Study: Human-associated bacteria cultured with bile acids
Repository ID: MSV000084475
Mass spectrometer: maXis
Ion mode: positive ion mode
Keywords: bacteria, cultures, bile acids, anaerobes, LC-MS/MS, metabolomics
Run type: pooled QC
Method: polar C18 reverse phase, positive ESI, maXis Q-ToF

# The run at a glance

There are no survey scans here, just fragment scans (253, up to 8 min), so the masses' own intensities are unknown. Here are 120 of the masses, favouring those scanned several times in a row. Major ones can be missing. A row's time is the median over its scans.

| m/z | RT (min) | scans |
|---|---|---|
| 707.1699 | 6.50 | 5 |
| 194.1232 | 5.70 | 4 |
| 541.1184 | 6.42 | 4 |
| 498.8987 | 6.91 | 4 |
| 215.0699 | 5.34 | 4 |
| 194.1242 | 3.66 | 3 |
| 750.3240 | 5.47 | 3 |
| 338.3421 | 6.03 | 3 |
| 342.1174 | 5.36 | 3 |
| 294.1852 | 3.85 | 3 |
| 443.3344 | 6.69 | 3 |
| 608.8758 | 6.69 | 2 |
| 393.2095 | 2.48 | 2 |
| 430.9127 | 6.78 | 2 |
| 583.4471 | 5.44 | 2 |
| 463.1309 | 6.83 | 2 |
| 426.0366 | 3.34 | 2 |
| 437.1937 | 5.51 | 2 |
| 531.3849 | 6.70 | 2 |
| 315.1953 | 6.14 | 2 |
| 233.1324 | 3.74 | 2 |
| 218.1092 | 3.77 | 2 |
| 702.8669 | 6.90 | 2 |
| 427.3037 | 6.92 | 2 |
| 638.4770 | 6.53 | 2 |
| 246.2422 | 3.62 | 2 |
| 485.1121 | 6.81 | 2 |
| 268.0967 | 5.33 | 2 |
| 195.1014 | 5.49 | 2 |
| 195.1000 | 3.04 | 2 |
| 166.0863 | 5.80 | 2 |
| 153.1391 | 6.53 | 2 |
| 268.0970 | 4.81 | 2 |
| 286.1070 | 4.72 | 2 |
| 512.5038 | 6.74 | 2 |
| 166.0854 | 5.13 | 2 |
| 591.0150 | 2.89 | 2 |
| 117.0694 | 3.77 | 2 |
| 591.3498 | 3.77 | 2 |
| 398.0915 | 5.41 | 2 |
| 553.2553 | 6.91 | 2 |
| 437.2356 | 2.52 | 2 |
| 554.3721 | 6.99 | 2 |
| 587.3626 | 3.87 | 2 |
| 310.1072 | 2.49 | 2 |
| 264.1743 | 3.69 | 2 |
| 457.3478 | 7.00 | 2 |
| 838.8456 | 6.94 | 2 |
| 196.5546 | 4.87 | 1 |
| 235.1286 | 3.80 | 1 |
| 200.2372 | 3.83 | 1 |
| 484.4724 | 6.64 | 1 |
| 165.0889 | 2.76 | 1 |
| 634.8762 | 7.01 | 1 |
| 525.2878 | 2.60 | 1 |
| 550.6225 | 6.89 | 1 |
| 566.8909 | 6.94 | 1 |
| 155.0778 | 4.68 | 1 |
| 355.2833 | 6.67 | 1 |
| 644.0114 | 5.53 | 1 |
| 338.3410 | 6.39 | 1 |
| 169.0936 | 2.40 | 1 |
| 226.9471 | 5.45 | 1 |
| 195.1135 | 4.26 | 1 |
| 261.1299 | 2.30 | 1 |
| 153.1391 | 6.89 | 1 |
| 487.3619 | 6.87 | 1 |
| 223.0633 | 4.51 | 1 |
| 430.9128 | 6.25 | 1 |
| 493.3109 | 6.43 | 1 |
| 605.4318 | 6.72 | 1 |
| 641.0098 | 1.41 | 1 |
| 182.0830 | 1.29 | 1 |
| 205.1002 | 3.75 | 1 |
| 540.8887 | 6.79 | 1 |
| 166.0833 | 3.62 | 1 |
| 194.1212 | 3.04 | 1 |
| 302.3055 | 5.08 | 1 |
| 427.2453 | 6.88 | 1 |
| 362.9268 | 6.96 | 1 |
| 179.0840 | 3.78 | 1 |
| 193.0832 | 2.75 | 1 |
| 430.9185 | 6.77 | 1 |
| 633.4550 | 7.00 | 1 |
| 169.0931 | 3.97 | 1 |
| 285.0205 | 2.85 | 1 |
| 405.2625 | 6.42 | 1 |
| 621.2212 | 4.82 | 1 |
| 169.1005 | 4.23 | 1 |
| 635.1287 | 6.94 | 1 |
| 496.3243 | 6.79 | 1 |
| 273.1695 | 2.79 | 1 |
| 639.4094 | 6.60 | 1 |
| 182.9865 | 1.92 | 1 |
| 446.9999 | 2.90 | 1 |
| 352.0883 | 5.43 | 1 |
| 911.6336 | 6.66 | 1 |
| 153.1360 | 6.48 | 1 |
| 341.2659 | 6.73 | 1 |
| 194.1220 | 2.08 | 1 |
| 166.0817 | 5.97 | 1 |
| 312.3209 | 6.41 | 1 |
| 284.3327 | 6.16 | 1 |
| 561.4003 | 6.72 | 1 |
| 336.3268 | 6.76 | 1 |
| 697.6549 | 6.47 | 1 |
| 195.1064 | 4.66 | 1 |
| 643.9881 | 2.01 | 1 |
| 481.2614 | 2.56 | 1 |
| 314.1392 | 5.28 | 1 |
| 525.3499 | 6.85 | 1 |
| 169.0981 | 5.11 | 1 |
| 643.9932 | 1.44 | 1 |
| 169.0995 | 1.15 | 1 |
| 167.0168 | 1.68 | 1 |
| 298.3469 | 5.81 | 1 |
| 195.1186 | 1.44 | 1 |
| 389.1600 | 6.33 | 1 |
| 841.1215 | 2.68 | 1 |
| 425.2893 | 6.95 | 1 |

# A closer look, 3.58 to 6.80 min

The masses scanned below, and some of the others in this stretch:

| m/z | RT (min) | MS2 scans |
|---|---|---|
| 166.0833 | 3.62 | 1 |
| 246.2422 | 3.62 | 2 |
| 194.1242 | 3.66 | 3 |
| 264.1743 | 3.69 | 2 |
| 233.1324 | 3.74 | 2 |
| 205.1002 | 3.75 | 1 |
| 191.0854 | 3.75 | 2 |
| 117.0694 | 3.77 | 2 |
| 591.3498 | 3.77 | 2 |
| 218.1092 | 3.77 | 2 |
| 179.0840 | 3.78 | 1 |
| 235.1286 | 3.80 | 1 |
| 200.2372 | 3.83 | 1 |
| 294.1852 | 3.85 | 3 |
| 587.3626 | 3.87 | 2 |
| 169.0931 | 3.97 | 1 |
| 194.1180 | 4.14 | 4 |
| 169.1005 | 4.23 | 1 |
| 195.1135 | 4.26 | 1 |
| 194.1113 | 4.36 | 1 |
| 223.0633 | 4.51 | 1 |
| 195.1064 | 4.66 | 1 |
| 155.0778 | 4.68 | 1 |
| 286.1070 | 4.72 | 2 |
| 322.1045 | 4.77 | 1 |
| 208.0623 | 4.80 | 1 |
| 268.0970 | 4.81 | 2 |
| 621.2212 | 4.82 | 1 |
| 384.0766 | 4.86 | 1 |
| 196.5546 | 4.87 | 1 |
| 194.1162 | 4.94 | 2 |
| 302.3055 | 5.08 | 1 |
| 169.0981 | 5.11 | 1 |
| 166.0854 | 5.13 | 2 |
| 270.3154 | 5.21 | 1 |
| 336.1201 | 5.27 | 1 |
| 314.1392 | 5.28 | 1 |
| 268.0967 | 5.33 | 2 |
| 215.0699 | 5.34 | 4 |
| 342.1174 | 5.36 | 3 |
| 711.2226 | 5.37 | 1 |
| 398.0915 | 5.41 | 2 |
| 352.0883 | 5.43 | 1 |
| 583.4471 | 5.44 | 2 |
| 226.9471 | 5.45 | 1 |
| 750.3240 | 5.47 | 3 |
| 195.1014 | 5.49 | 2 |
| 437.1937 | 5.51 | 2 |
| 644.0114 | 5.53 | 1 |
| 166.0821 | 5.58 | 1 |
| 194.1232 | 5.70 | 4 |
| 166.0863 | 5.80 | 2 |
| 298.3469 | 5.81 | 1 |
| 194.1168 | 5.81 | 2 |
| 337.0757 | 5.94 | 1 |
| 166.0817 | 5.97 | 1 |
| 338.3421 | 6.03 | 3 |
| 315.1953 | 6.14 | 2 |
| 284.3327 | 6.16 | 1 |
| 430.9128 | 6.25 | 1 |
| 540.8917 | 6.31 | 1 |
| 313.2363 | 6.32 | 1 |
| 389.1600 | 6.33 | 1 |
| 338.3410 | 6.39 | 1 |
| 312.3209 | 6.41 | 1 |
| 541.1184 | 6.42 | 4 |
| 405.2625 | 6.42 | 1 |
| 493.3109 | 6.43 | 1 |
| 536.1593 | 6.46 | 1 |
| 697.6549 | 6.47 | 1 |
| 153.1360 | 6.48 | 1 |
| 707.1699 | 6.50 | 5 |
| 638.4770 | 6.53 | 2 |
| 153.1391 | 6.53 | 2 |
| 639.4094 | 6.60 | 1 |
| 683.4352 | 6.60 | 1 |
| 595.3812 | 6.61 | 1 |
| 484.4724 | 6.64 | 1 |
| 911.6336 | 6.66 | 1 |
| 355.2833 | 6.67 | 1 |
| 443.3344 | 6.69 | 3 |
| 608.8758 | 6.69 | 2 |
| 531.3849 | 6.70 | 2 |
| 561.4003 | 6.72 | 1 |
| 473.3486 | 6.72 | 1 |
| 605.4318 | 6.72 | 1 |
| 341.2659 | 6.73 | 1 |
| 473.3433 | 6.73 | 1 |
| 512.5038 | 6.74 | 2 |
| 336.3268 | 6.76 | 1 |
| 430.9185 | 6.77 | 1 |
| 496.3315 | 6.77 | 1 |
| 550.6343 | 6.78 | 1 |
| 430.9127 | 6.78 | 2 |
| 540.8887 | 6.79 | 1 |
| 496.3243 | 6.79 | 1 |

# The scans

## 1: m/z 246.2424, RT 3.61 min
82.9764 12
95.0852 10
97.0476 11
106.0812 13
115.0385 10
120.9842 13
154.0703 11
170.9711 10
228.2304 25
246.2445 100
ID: Unassigned.

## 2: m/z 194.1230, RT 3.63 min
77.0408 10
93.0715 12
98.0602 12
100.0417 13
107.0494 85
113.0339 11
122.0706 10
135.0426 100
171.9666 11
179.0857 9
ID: No confident match or formula.

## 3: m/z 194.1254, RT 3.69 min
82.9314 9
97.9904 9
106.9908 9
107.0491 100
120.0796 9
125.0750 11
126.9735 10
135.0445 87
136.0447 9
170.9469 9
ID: Tentative composition C12H17O2+. What was isolated is the M+1 isotope of that ion. Estimated probability 0.82.

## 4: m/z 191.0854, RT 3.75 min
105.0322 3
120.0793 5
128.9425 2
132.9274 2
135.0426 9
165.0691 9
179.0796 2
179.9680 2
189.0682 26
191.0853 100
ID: Unassigned.

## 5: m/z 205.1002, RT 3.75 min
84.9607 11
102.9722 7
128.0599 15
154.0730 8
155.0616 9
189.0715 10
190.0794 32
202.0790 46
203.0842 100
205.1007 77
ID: Tentative composition C16H13+. This scan alone may not settle the call.

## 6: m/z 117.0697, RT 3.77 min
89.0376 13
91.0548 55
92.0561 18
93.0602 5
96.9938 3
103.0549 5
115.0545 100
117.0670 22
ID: Peaks explained: 91.0548 C7H7+, 89.0376 C7H5+. The ion is C9H9+.

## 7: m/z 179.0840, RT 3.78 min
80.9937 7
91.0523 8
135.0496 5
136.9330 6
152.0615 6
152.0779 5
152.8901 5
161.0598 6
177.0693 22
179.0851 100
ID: Not annotated.

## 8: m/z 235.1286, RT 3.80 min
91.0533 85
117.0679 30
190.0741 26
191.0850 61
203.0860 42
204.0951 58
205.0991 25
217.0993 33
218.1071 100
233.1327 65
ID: Not annotated.

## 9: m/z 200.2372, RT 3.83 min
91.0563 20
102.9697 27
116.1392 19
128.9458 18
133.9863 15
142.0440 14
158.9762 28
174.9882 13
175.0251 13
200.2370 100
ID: Tentative composition C13H30N+. Some main peaks are unassigned, so the spectrum may be mixed.

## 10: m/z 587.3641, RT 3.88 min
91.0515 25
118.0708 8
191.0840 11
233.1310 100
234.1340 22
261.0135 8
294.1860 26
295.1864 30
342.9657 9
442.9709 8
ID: Likely Amitriptylinoxide, C[N+](C)([O-])CCC=C1c2ccccc2CCc2ccccc21 (C20H23NO, [2M+H]+). Another ion of the same compound would help confirm this. Estimated probability 0.72.

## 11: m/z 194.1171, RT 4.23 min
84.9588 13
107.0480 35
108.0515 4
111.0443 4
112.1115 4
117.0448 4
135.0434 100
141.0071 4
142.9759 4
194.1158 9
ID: The ion is C11H16NO2+. This scan alone may not settle the call. Estimated probability 0.97.
Candidates, with the chance of each:
13% (4-carboxyphenyl)methyl-trimethylazanium, C[N+](C)(C)Cc1ccc(C(=O)O)cc1 as [M]+
3% 2-phenyl-2-(trimethylazaniumyl)acetate, C[N+](C)(C)C(C(=O)[O-])c1ccccc1 as [M+H]+
3% C[N+](C)(C)CC(=O)c1ccc(O)cc1 as [M]+ (in silico)
81% something else

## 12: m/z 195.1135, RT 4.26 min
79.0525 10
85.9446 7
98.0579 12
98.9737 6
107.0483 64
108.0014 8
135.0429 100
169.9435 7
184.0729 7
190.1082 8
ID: The ion is C10H15N2O2+. This scan alone may not settle the call.

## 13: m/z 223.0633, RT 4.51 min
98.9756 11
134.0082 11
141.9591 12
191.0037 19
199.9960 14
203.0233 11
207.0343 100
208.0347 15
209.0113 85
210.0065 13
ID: Tentative composition C9H19S3+. This scan alone may not settle the call. Some main peaks are unassigned, so the spectrum may be mixed.

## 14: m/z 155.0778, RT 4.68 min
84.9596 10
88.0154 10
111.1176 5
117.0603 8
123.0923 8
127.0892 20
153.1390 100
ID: Unknown.

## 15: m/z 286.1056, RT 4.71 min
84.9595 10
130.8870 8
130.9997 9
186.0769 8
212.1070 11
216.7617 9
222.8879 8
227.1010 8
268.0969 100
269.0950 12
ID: Tentatively Coumarin 343, O=C(O)c1cc2cc3c4c(c2oc1=O)CCCN4CCC3 (C16H15NO4, [M+H]+). This scan alone may not settle the call. Estimated probability 0.59.
Candidates for C16H15NO4 [M+H]+, with the chance of each:
59% Coumarin 343, O=C(O)c1cc2cc3c4c(c2oc1=O)CCCN4CCC3
41% something else

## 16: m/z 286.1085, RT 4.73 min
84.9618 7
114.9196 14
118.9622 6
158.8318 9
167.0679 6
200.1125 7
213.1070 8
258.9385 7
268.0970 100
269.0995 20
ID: Tentatively Coumarin 343, O=C(O)c1cc2cc3c4c(c2oc1=O)CCCN4CCC3 (C16H15NO4, [M+H]+). Estimated probability 0.55.
Candidates for C16H15NO4 [M+H]+, with the chance of each:
55% Coumarin 343, O=C(O)c1cc2cc3c4c(c2oc1=O)CCCN4CCC3
45% something else

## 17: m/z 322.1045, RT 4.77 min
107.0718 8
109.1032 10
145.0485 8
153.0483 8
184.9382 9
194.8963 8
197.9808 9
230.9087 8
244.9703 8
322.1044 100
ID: The ion is C17H17NNaO4+. Another ion of the same compound would help confirm this.

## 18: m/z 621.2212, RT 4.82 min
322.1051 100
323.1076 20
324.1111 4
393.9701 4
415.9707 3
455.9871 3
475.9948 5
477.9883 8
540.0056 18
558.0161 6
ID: Ion C34H34N2NaO8+, likely [2M+Na]+ of C17H17NO4; structure open. Another ion of the same compound would help confirm this. Estimated probability 0.78.

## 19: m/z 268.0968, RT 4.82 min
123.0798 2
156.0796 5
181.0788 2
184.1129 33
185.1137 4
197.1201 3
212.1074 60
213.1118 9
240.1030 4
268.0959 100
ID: The ion is C16H14NO3+. This scan alone may not settle the call. Estimated probability 0.91.

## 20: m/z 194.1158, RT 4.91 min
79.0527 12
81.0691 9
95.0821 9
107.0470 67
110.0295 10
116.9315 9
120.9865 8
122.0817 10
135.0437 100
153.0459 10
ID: Fragments with one fitting formula: 122.0817 C4H12NO3+, 81.0691 C6H9+.

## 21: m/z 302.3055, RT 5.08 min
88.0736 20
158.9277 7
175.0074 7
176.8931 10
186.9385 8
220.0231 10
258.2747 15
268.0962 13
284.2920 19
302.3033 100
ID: Tentative composition C18H40NO2+.

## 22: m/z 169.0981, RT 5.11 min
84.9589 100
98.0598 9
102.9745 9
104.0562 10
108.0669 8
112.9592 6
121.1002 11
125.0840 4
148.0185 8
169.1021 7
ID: Tentative composition C8H13N2O2+. This scan alone may not settle the call. Some main peaks are unassigned, so the spectrum may be mixed.

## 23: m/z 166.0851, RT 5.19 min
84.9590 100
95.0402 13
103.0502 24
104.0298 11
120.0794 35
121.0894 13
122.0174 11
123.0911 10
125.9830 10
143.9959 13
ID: Losses from the precursor: CH2O2 to 120.0794.

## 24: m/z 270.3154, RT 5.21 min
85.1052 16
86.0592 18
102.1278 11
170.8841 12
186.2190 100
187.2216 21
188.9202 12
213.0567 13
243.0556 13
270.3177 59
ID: Fragments with one fitting formula: 102.1278 C6H16N+.

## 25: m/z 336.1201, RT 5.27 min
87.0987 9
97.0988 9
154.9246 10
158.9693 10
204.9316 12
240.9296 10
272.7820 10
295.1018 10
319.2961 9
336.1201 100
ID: Tentative composition C18H19NNaO4+. This scan alone may not settle the call.

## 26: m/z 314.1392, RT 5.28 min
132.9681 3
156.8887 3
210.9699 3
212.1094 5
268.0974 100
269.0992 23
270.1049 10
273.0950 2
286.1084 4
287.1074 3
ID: Likely Coumarin 314, CCOC(=O)c1cc2cc3c4c(c2oc1=O)CCCN4CCC3 (C18H19NO4, [M+H]+). This scan alone may not settle the call. Estimated probability 0.83.
Candidates for C18H19NO4 [M+H]+, with the chance of each:
83% Coumarin 314, CCOC(=O)c1cc2cc3c4c(c2oc1=O)CCCN4CCC3
17% something else

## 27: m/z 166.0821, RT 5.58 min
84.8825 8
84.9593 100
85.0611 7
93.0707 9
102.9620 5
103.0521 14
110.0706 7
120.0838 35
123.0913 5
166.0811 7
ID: Fragments with one fitting formula: 93.0707 C7H9+.

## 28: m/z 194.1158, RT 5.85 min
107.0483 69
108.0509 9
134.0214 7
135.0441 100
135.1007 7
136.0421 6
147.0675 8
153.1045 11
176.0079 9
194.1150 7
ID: Fragments with one fitting formula: 135.1007 C6H15O3+.

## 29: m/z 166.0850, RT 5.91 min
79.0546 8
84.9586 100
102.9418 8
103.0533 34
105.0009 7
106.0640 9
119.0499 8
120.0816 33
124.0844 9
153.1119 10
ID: Peaks explained: 120.0816 C8H10N+, 119.0499 C8H7O+, 103.0533 C8H7+, 79.0546 C6H7+. The ion is C9H12NO2+. Some main peaks are unassigned, so the spectrum may be mixed.

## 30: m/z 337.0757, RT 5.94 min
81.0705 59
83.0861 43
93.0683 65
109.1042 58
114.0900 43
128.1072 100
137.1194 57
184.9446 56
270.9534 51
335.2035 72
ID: Fragments with one fitting formula: 128.1072 C7H14NO+, 83.0861 C6H11+, 81.0705 C6H9+.

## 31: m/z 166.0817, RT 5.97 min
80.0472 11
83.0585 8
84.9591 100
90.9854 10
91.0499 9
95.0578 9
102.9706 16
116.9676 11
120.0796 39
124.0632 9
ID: Not annotated.

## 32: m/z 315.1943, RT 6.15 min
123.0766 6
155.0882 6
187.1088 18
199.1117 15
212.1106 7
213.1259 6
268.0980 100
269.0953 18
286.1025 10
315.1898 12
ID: The ion is C20H27O3+. This scan alone may not settle the call. Some main peaks are unassigned, so the spectrum may be mixed.

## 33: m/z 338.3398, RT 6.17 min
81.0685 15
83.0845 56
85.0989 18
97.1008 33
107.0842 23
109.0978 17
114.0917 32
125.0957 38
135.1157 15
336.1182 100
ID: The ion is C22H44NO+. This scan alone may not settle the call.

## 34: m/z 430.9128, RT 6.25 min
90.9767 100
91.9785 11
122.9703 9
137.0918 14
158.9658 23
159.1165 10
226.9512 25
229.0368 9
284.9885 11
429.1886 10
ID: Reads as salt cluster ion. Estimated probability 0.84.

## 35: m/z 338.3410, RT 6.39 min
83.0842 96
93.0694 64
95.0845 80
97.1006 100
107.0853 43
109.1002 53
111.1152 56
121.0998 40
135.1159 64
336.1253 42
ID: Probably FA 22:1 amide, C22H43NO, as [M+H]+. This scan alone may not settle the call. Estimated probability 0.71.

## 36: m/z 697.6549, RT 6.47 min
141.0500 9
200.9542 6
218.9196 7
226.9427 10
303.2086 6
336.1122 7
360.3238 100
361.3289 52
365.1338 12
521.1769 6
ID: Comes out with scan 35, and the two masses fit one molecule, C22H43NO, as [M+H]+ there and [2M+Na]+ here. The ion is then C44H86N2NaO2+.

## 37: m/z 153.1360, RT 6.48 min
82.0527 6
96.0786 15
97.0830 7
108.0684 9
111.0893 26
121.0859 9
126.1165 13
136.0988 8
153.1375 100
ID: Losses from the precursor: C3H6 to 111.0893.

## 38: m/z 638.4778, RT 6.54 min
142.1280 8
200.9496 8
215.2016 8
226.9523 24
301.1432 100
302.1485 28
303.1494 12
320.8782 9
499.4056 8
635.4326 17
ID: Tentative composition C33H69NO8P+. This scan alone may not settle the call.

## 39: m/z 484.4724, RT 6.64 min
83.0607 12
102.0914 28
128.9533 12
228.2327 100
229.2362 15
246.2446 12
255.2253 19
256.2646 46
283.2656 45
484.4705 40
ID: Tentative composition C30H62NO3+. This scan alone may not settle the call. Estimated probability 0.89.

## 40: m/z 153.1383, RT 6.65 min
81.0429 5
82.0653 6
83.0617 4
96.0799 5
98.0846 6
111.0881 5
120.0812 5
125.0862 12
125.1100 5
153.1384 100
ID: Assigned product ions: 96.0799 C6H10N+, 82.0653 C5H8N+. The ion is C9H17N2+.

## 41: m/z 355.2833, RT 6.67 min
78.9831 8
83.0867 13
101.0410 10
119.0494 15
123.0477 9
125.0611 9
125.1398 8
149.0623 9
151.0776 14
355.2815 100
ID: No annotation.

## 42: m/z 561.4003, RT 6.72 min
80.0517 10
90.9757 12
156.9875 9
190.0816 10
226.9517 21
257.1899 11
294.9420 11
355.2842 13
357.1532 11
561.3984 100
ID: Tentative composition C28H58NaO9+. This scan alone may not settle the call.

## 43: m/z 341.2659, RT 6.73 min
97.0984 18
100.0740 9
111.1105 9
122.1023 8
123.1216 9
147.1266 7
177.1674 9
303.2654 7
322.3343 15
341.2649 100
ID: No annotation.

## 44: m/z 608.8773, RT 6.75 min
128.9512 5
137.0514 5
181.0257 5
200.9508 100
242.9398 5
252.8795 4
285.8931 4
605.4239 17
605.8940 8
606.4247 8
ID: Reads as inorganic or metal-containing ion. This scan alone may not settle the call. Estimated probability 0.78.

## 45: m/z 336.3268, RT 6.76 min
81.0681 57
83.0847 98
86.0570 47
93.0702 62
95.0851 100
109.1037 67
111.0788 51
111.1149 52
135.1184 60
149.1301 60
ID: Fragment formulas: 95.0851 C7H11+, 83.0847 C6H11+. A weak lead: FA 22:2 amide, C22H41NO, [M+H]+.

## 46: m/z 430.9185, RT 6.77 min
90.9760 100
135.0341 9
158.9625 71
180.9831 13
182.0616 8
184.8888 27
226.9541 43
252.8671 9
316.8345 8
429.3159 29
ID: Reads as inorganic or metal-containing ion. Estimated probability 0.80.

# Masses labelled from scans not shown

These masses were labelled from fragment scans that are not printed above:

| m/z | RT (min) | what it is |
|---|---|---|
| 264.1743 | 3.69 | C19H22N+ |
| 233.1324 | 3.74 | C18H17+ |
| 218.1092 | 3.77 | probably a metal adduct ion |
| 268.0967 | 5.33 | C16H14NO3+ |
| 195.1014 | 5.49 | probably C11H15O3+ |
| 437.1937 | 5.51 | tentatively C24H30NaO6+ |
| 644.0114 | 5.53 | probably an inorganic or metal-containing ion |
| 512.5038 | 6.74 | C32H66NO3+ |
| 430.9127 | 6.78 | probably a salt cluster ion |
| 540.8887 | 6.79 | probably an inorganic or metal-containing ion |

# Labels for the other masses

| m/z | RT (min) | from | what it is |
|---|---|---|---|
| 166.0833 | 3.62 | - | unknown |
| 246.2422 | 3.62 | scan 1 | unknown |
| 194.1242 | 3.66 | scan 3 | perhaps an isotope peak of C12H17O2+ |
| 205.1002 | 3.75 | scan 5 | tentatively C16H13+ |
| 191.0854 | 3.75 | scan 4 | unknown |
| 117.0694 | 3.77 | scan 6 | probably C9H9+ |
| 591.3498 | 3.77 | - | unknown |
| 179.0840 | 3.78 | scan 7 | unknown |
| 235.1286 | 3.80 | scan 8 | unknown |
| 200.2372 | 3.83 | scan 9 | tentatively C13H30N+ (the spectrum may be mixed) |
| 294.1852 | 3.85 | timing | probably [M+H]+ of the molecule that gives 587.3626 (likely Amitriptylinoxide) |
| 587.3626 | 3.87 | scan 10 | likely Amitriptylinoxide, C20H23NO [2M+H]+ |
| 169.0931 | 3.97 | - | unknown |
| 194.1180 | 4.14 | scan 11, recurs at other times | probably C11H16NO2+ (perhaps background, or a peak's tail) |
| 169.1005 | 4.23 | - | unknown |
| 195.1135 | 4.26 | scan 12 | probably C10H15N2O2+ |
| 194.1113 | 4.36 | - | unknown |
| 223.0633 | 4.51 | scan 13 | tentatively C9H19S3+ (the spectrum may be mixed) |
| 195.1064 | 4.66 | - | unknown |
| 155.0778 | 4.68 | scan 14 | unknown |
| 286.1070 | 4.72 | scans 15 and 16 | tentatively Coumarin 343, C16H15NO4 [M+H]+, usually a lab contaminant |
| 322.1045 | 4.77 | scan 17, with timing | probably [M+Na]+ of the molecule that gives 621.2212 (C17H17NO4) |
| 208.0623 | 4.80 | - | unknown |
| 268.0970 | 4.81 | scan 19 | probably C16H14NO3+ |
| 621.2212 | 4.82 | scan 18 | probably C17H17NO4 [2M+Na]+ |
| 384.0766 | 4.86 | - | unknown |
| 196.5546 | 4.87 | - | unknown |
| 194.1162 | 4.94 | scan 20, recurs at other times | unknown (perhaps background, or a peak's tail) |
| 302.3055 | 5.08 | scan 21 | tentatively C18H40NO2+ |
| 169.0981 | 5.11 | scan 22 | tentatively C8H13N2O2+ (the spectrum may be mixed) |
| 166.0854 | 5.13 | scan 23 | unknown |
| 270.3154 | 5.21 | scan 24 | unknown |
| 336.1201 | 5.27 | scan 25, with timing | probably [M+Na]+ of the molecule that gives 314.1392 (likely Coumarin 314), usually a lab contaminant |
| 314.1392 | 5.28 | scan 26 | likely Coumarin 314, C18H19NO4 [M+H]+, usually a lab contaminant |
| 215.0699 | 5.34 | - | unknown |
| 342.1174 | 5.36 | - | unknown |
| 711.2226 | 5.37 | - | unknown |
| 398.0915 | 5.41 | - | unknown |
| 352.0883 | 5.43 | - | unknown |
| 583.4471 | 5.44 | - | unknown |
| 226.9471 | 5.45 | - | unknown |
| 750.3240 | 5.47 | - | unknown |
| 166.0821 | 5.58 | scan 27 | unknown |
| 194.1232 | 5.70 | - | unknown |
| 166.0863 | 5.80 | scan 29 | probably C9H12NO2+ (the spectrum may be mixed) |
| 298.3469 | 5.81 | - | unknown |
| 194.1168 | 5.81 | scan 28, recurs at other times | unknown (perhaps background, or a peak's tail) |
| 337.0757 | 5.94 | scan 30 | unknown |
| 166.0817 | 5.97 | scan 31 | unknown |
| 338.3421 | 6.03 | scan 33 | probably C22H44NO+ |
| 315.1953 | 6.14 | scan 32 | probably C20H27O3+ (the spectrum may be mixed) |
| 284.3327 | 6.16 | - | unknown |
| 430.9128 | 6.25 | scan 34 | probably a salt cluster ion |
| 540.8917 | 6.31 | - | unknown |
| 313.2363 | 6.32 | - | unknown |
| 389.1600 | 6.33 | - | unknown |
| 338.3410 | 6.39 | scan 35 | likely FA 22:1 amide, C22H43NO [M+H]+, usually a lab contaminant |
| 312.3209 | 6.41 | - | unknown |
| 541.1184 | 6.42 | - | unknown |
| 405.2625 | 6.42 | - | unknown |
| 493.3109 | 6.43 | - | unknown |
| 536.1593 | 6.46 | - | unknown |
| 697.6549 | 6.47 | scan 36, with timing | probably [2M+Na]+ of the molecule that gives 338.3410 (likely FA 22:1 amide), usually a lab contaminant |
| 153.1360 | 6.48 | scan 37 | unknown |
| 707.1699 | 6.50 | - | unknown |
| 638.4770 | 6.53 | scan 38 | tentatively C33H69NO8P+ |
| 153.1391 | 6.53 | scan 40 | probably C9H17N2+ |
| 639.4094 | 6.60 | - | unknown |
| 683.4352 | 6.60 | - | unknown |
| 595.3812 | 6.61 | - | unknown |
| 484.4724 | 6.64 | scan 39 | tentatively C30H62NO3+ |
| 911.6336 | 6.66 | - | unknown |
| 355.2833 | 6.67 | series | likely a PEG-type polymer or detergent, one of a series 44.026 Da apart in neutral mass |
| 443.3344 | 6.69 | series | likely a PEG-type polymer or detergent, one of a series 44.026 Da apart in neutral mass |
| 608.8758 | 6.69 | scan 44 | probably an inorganic or metal-containing ion |
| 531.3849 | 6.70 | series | likely a PEG-type polymer or detergent, one of a series 44.026 Da apart in neutral mass |
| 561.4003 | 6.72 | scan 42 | tentatively C28H58NaO9+ |
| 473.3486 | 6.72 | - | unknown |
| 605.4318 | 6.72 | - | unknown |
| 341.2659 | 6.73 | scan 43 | unknown |
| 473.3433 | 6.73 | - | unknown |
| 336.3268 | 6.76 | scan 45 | tentatively FA 22:2 amide, C22H41NO [M+H]+, usually a lab contaminant |
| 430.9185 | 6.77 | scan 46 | probably an inorganic or metal-containing ion |
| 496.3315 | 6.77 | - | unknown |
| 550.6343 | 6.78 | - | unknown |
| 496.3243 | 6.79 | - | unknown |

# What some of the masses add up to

- At 3.87 min, 2 masses probably come from one molecule, likely Amitriptylinoxide (C20H23NO): 587.3626 [2M+H]+ and 294.1852 [M+H]+.
- At 4.82 min, 2 masses probably come from one molecule, C17H17NO4: 621.2212 [2M+Na]+ and 322.1045 [M+Na]+.
- At 5.28 min, 2 masses probably come from one molecule, likely Coumarin 314 (C18H19NO4), usually a lab contaminant: 314.1392 [M+H]+ and 336.1201 [M+Na]+.
- At 6.39 min, 2 masses probably come from one molecule, likely FA 22:1 amide (C22H43NO), usually a lab contaminant: 338.3410 [M+H]+ and 697.6549 [2M+Na]+.